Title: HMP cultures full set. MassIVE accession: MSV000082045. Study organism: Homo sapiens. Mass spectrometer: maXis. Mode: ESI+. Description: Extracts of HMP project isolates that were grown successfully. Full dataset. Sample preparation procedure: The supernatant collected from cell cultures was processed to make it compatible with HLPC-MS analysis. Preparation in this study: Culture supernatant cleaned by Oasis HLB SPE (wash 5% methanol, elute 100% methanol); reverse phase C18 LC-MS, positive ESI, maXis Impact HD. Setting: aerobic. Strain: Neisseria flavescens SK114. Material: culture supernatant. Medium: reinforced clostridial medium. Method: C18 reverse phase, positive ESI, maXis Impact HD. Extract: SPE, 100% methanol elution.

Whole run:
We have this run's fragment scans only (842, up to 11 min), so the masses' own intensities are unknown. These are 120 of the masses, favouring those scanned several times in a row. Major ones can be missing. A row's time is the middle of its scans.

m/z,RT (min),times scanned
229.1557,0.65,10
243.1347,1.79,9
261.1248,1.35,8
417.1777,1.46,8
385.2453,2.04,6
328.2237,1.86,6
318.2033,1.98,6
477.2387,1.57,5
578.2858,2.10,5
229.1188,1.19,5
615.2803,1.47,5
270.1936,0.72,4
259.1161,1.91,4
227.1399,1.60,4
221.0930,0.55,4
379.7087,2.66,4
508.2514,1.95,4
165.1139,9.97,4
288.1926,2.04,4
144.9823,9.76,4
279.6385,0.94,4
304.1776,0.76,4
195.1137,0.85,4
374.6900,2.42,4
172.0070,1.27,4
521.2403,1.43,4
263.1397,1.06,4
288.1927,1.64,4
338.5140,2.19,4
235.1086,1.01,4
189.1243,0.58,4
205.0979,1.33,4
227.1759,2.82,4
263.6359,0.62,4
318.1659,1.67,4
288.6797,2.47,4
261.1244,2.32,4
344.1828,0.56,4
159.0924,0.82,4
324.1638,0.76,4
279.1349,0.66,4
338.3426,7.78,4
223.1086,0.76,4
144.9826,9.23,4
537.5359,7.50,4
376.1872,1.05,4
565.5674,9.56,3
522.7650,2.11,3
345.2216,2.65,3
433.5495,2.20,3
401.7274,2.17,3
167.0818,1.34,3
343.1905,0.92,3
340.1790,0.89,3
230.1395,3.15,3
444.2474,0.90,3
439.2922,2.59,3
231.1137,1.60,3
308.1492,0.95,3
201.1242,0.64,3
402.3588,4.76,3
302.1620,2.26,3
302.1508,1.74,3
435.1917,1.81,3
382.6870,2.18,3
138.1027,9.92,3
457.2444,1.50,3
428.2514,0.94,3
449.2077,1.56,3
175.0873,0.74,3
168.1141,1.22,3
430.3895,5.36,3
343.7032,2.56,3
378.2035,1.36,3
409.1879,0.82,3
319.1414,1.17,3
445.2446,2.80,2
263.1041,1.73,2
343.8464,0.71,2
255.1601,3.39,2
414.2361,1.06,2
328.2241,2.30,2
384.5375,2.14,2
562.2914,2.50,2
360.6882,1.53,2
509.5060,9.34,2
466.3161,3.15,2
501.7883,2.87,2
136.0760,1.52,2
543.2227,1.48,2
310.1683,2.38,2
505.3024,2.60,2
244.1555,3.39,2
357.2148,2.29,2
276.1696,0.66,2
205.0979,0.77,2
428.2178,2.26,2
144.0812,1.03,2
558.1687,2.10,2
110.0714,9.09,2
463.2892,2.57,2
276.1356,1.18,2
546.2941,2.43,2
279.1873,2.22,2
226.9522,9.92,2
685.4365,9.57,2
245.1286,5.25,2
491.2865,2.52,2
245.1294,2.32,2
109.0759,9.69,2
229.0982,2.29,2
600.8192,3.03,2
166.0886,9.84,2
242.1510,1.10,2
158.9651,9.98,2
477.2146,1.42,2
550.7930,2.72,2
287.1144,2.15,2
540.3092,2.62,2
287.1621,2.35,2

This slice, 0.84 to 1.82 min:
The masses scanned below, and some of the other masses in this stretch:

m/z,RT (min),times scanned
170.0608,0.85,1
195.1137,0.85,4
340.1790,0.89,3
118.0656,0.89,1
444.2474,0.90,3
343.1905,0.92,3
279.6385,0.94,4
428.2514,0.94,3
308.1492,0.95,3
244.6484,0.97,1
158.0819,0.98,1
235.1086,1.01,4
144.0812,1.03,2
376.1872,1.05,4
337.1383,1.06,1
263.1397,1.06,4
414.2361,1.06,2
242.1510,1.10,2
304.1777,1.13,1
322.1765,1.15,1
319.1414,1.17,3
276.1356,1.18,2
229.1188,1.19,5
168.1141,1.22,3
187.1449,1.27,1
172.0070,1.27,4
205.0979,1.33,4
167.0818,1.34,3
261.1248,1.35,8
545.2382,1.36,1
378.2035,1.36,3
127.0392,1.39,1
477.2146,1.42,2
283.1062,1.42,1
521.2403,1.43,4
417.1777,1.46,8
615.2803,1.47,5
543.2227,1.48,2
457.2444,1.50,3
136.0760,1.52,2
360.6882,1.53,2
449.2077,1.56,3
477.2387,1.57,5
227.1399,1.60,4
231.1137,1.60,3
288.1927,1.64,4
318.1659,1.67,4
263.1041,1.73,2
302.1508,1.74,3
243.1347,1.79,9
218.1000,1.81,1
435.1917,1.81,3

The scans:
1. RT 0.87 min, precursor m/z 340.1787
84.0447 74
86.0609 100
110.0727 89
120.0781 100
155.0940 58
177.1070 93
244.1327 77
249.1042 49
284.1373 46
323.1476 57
[M+H]+ of C18H21N5O2; a weak lead is Alogliptin, Cn1c(=O)cc(N2CCCC(N)C2)n(Cc2ccccc2C#N)c1=O or something close to it. This scan alone may not settle the call. Confidence 0.67.
Candidates for C18H21N5O2 [M+H]+, with the chance of each: Alogliptin, Cn1c(=O)cc(N2CCCC(N)C2)n(Cc2ccccc2C#N)c1=O: 38%; none of these: 62%
Annotated peaks: 84.0447: C4H6NO+; 86.0609: C4H8NO+; 244.1327: C15H18NO2+ (loss of C3H4N4); 284.1373: C16H18N3O2+ (loss of C2H4N2); 323.1476: C18H19N4O2+ (loss of NH3)

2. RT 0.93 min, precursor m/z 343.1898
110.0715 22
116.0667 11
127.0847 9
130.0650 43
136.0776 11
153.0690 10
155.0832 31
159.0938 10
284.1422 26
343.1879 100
Best ion formula, uncertain: C17H23N6O2+. This scan alone may not settle the call.

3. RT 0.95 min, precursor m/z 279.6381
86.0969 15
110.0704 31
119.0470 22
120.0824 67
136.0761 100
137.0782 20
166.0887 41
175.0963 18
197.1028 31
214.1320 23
Not annotated.

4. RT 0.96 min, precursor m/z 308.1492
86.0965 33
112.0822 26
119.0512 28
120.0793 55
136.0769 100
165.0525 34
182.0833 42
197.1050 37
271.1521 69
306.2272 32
C16H22NO5+; most likely C16H21NO5 as [M+H]+. No structure assigned. Some main peaks are unassigned, so the spectrum may be mixed.

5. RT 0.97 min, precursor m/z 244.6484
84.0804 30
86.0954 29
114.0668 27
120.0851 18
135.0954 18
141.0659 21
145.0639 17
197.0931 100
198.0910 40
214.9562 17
Not annotated.

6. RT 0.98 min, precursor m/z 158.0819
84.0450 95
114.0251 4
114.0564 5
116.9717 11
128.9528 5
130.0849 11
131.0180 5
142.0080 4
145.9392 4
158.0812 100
C7H12NO3+; most likely C7H11NO3 as [M+H]+. No structure assigned. This scan alone may not settle the call. Confidence 0.78.
Candidates for C7H11NO3 [M+H]+, with the chance of each: ethyl (2R)-5-hydroxy-3,4-dihydro-2H-pyrrole-2-carboxylate, CCOC(=O)C1CCC(=O)N1: 20%; none of these: 80%
Annotated peaks: 84.0450: C4H6NO+ (loss of C3H6O2); 130.0849: C6H12NO2+ (loss of CO); 158.0812: precursor

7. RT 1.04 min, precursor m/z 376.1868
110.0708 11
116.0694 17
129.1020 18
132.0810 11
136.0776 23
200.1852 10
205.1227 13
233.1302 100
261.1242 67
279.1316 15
Best ion formula, uncertain: C19H26N3O5+. Confidence 0.60.
Candidates for C19H25N3O5 [M+H]+, with the chance of each: Pro-Tyr-Pro, O=C(NC(Cc1ccc(O)cc1)C(=O)N1CCCC1C(=O)O)C1CCCN1: 19%; Tyr-Pro-Pro, NC(Cc1ccc(O)cc1)C(=O)N1CCCC1C(=O)N1CCCC1C(=O)O: 15%; O=C(NC(Cc1cccc(O)c1)C(=O)N1CCCC1C(=O)O)C1CCCN1 (in silico): 3%; O=C(NC(Cc1ccccc1O)C(=O)N1CCCC1C(=O)O)C1CCCN1 (in silico): 3%; none of these: 60%
Annotated peaks: 110.0708: C5H8N3+; 116.0694: C5H10NO2+; 129.1020: C6H13N2O+; 132.0810: C9H10N+; 205.1227: C13H17O2+ (loss of C6H9N3O3); 233.1302: C18H17+; 261.1242: C14H17N2O3+ (loss of C5H9NO2); 279.1316: C14H19N2O4+ (loss of C5H7NO)

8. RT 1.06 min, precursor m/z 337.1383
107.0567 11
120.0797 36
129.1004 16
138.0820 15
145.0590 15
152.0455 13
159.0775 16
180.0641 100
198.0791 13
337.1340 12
Comes out with scan 6, and the two masses fit one molecule, C7H11NO3, as [M+H]+ there and [2M+Na]+ here. From this scan alone: Unknown.

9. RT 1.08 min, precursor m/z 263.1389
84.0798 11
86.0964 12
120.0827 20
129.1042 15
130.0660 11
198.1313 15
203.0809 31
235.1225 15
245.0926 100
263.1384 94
Best ion formula, uncertain: C14H19N2O3+. This scan alone may not settle the call.

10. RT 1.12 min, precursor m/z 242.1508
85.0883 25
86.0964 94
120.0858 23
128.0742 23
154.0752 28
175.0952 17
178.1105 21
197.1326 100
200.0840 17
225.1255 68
The ion is C11H20N3O3+. This scan alone may not settle the call. Some main peaks are unassigned, so the spectrum may be mixed.

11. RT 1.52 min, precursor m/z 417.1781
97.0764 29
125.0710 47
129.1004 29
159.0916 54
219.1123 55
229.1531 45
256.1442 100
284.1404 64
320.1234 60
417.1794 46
[M+H]+ of C20H24N4O6; a weak lead is O=C(O)CC(NC(=O)C(Cc1c[nH]c2ccccc12)NC(=O)C1CCCN1)C(=O)O or something close to it. This scan alone may not settle the call. Confidence 0.59.
Annotated peaks: 97.0764: C5H9N2+; 125.0710: C6H9N2O+; 159.0916: C10H11N2+; 219.1123: C12H15N2O2+ (loss of C8H10N2O4); 256.1442: C15H18N3O+ (loss of C5H7NO5); 320.1234: C15H18N3O5+ (loss of C5H7NO); 417.1794: precursor

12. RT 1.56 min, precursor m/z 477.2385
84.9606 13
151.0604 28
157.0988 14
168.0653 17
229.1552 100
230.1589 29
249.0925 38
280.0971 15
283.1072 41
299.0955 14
C20H37N4O7S+; most likely C20H36N4O7S as [M+H]+. No structure assigned. Confidence 0.71.
Annotated peaks: 168.0653: C8H10NO3+; 229.1552: C11H21N2O3+; 283.1072: C8H19N4O5S+ (loss of C12H18O2)

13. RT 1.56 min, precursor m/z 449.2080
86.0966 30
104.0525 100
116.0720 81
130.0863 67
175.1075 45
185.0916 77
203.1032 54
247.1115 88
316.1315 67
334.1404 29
Likely CSCCC(NC(=O)C(NC(=O)C(N)C(C)O)C(C)O)C(=O)N1CCCC1C(=O)O or a close isomer (C18H32N4O7S, [M+H]+). Confidence 0.74.
Annotated peaks: 86.0966: C5H12N+; 104.0525: C4H10NS+; 130.0863: C6H12NO2+; 175.1075: C7H15N2O3+; 185.0916: C8H13N2O3+; 203.1032: C8H15N2O4+; 247.1115: C10H19N2O3S+; 316.1315: C13H22N3O4S+ (loss of C5H11NO3)

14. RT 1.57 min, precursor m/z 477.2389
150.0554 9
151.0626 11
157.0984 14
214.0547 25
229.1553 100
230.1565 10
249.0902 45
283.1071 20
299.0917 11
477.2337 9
C20H37N4O7S+; most likely C20H36N4O7S as [M+H]+. No structure assigned. Confidence 0.73.
Annotated peaks: 150.0554: C8H8NO2+; 151.0626: C8H9NO2+•; 229.1553: C11H21N2O3+; 283.1071: C8H19N4O5S+ (loss of C12H18O2); 477.2337: precursor

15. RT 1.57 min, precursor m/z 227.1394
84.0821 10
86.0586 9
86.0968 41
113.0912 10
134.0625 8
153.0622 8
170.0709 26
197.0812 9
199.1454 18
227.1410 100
Fragments with one fitting formula: 86.0968 C5H12N+, 86.0586 C4H8NO+. Possible markers: 86.0968 (leucine or isoleucine immonium).

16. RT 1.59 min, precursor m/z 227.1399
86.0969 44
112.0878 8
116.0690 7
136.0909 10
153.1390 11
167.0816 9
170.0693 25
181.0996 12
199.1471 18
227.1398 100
The ion is C11H19N2O3+. This scan alone may not settle the call.

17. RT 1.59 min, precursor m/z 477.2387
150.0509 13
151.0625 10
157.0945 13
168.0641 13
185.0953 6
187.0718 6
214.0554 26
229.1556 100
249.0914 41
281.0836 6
C20H37N4O7S+; most likely C20H36N4O7S as [M+H]+. No structure assigned. Confidence 0.88.
Candidates for C20H36N4O7S [M+H]+, with the chance of each: CCC(C)C(NC(=O)C1CCCN1C(=O)C(CCS(C)=O)NC(=O)C(N)C(C)O)C(=O)O (in silico): 8%; CC(C)CC(NC(=O)C1CCCN1C(=O)C(CCS(C)=O)NC(=O)C(N)C(C)O)C(=O)O (in silico): 3%; none of these: 89%
Annotated peaks: 150.0509: C3H8N3O4+; 151.0625: C8H9NO2+•; 168.0641: C8H10NO3+; 185.0953: C13H13O+; 187.0718: C7H11N2O4+; 229.1556: C11H21N2O3+

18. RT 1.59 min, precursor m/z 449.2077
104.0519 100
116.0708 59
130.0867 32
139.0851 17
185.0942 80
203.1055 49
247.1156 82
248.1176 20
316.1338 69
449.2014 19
Likely CSCCC(NC(=O)C(NC(=O)C(N)C(C)O)C(C)O)C(=O)N1CCCC1C(=O)O or a close isomer (C18H32N4O7S, [M+H]+). Confidence 0.74.
Annotated peaks: 104.0519: C4H10NS+; 116.0708: C5H10NO2+; 130.0867: C6H12NO2+; 139.0851: C7H11N2O+; 203.1055: C13H15O2+; 449.2014: precursor

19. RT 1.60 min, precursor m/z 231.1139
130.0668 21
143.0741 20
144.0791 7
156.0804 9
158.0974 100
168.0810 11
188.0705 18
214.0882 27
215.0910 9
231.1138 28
Best ion formula, uncertain: C13H15N2O2+. This scan alone may not settle the call.

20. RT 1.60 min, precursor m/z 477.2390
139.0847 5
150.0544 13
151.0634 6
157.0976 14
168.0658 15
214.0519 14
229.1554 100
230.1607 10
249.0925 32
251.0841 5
C20H37N4O7S+; most likely C20H36N4O7S as [M+H]+. No structure assigned. Confidence 0.88. Likely class: Polypeptides.
Candidates for C20H36N4O7S [M+H]+, with the chance of each: CCC(C)C(NC(=O)C1CCCN1C(=O)C(CCS(C)=O)NC(=O)C(N)C(C)O)C(=O)O (in silico): 8%; CC(C)CC(NC(=O)C1CCCN1C(=O)C(CCS(C)=O)NC(=O)C(N)C(C)O)C(=O)O (in silico): 3%; none of these: 89%
Annotated peaks: 150.0544: C8H8NO2+; 157.0976: C7H13N2O2+; 168.0658: C8H10NO3+; 214.0519: C9H12NO3S+; 229.1554: C11H21N2O3+; 249.0925: C14H17O2S+

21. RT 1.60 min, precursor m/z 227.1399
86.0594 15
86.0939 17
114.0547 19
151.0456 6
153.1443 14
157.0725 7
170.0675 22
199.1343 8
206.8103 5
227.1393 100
The ion is C11H19N2O3+. This scan alone may not settle the call.

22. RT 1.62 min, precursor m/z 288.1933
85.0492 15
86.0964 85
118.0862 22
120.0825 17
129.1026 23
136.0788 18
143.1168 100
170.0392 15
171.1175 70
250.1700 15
C13H26N3O4+; most likely C13H25N3O4 as [M+H]+. No structure assigned. This scan alone may not settle the call. Confidence 0.90.
Candidates for C13H25N3O4 [M+H]+, with the chance of each: Gly-Ile-Val, CCC(C)C(NC(=O)CN)C(=O)NC(C(=O)O)C(C)C: 25%; Gly-Leu-Val, CC(C)CC(NC(=O)CN)C(=O)NC(C(=O)O)C(C)C: 8%; none of these: 67%
Annotated peaks: 86.0964: C5H12N+; 118.0862: C5H12NO2+ (loss of C8H14N2O2); 129.1026: C6H13N2O+ (loss of C7H13NO3); 143.1168: C7H15N2O+ (loss of C6H11NO3)

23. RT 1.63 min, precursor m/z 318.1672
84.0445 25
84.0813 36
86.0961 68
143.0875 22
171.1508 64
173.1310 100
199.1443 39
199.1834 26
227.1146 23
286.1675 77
Best ion formula, uncertain: C13H24N3O6+. This scan alone may not settle the call.

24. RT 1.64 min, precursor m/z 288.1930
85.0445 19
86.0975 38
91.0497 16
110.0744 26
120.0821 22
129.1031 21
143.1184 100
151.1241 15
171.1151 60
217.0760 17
The ion is C13H26N3O4+. This scan alone may not settle the call. Some main peaks are unassigned, so the spectrum may be mixed.

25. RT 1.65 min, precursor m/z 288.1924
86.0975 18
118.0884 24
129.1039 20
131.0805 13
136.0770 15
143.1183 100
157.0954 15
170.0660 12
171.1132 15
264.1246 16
C13H26N3O4+; most likely C13H25N3O4 as [M+H]+. No structure assigned.

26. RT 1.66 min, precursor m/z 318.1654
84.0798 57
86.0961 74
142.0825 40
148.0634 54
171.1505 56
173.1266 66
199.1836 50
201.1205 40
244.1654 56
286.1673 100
Best ion formula, uncertain: C13H24N3O6+. This scan alone may not settle the call.

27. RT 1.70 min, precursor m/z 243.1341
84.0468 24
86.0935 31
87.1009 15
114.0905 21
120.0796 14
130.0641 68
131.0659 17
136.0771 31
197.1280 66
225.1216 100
C11H19N2O4+; most likely C11H18N2O4 as [M+H]+. No structure assigned. Confidence 0.80.
Annotated peaks: 114.0905: C6H12NO+ (loss of C5H7NO3); 130.0641: C9H8N+; 197.1280: C10H17N2O2+ (loss of CH2O2); 225.1216: C11H17N2O3+ (loss of H2O)

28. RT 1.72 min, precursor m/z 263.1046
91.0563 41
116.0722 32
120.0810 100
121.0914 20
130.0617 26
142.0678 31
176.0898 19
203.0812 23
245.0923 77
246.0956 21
Best ion formula, uncertain: C13H15N2O4+. This scan alone may not settle the call.

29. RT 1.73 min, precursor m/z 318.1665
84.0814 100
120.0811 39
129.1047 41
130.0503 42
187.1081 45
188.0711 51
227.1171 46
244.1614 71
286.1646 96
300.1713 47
Best ion formula, uncertain: C13H24N3O6+. This scan alone may not settle the call.

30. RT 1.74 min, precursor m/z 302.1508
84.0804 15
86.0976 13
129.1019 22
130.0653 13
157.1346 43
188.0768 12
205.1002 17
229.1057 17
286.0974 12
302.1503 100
The ion is C16H20N3O3+. This scan alone may not settle the call.

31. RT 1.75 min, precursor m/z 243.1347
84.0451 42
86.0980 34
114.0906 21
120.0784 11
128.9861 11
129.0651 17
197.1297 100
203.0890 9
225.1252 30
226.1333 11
C11H19N2O4+; most likely C11H18N2O4 as [M+H]+. No structure assigned.

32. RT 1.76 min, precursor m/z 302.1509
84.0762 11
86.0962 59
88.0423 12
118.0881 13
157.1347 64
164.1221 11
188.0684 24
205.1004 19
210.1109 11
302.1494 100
The ion is C16H20N3O3+. This scan alone may not settle the call.

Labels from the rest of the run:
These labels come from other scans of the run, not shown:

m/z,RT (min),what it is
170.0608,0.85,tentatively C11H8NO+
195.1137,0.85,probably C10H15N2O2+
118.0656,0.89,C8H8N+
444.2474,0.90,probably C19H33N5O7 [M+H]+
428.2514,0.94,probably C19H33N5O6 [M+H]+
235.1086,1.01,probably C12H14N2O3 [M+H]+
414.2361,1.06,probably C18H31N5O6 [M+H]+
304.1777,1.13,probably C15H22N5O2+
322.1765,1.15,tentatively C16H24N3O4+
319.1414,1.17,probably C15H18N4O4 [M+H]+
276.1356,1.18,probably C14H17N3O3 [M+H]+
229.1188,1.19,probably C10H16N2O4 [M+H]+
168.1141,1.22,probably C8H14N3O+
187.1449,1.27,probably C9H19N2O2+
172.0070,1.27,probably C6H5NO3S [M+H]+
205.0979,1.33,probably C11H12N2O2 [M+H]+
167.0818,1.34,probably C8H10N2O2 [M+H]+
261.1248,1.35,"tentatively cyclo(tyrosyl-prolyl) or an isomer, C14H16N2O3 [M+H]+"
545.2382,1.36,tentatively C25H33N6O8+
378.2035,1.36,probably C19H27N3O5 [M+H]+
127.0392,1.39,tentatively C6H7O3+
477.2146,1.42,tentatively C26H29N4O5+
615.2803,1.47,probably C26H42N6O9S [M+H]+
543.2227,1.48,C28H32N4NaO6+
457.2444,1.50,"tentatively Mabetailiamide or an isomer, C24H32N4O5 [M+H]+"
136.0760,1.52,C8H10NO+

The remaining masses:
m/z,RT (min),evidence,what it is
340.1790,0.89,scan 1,"tentatively Alogliptin or an isomer, C18H21N5O2 [M+H]+"
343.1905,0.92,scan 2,tentatively C17H23N6O2+
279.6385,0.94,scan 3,no label
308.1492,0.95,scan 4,probably C16H21NO5 [M+H]+ (the spectrum may be mixed)
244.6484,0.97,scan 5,no label
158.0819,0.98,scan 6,probably C7H11NO3 [M+H]+
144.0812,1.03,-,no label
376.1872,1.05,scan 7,tentatively C19H26N3O5+
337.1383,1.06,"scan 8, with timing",probably [2M+Na]+ of the molecule that gives 158.0819 (C7H11NO3)
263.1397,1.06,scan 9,tentatively C14H19N2O3+
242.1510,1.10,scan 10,probably C11H20N3O3+ (the spectrum may be mixed)
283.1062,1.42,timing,probably [M+Na]+ of the molecule that gives 261.1248 (tentatively cyclo(tyrosyl-prolyl) or an isomer)
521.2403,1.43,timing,probably [2M+H]+ of the molecule that gives 261.1248 (tentatively cyclo(tyrosyl-prolyl) or an isomer)
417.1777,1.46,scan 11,"tentatively O=C(O)CC(NC(=O)C(Cc1c[nH]c2ccccc12)NC(=O)C1CCCN1)C(=O)O or an isomer, C20H24N4O6 [M+H]+"
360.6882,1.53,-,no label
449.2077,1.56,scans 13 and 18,"likely CSCCC(NC(=O)C(NC(=O)C(N)C(C)O)C(C)O)C(=O)N1CCCC1C(=O)O or an isomer, C18H32N4O7S [M+H]+"
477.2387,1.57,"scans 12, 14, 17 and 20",probably C20H36N4O7S [M+H]+
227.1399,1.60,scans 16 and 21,probably C11H19N2O3+
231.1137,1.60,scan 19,tentatively C13H15N2O2+
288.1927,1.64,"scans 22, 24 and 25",probably C13H25N3O4 [M+H]+
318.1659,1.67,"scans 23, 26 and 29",tentatively C13H24N3O6+
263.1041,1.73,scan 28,tentatively C13H15N2O4+
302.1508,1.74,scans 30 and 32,probably C16H20N3O3+
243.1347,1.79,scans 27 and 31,probably C11H18N2O4 [M+H]+
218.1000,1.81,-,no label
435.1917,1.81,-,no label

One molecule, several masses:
- At 0.98 min, 2 masses probably come from one molecule, C7H11NO3: 158.0819 [M+H]+ and 337.1383 [2M+Na]+.
- At 1.35 min, 3 masses probably come from one molecule, tentatively cyclo(tyrosyl-prolyl) or an isomer (C14H16N2O3): 261.1248 [M+H]+, 283.1062 [M+Na]+ and 521.2403 [2M+H]+.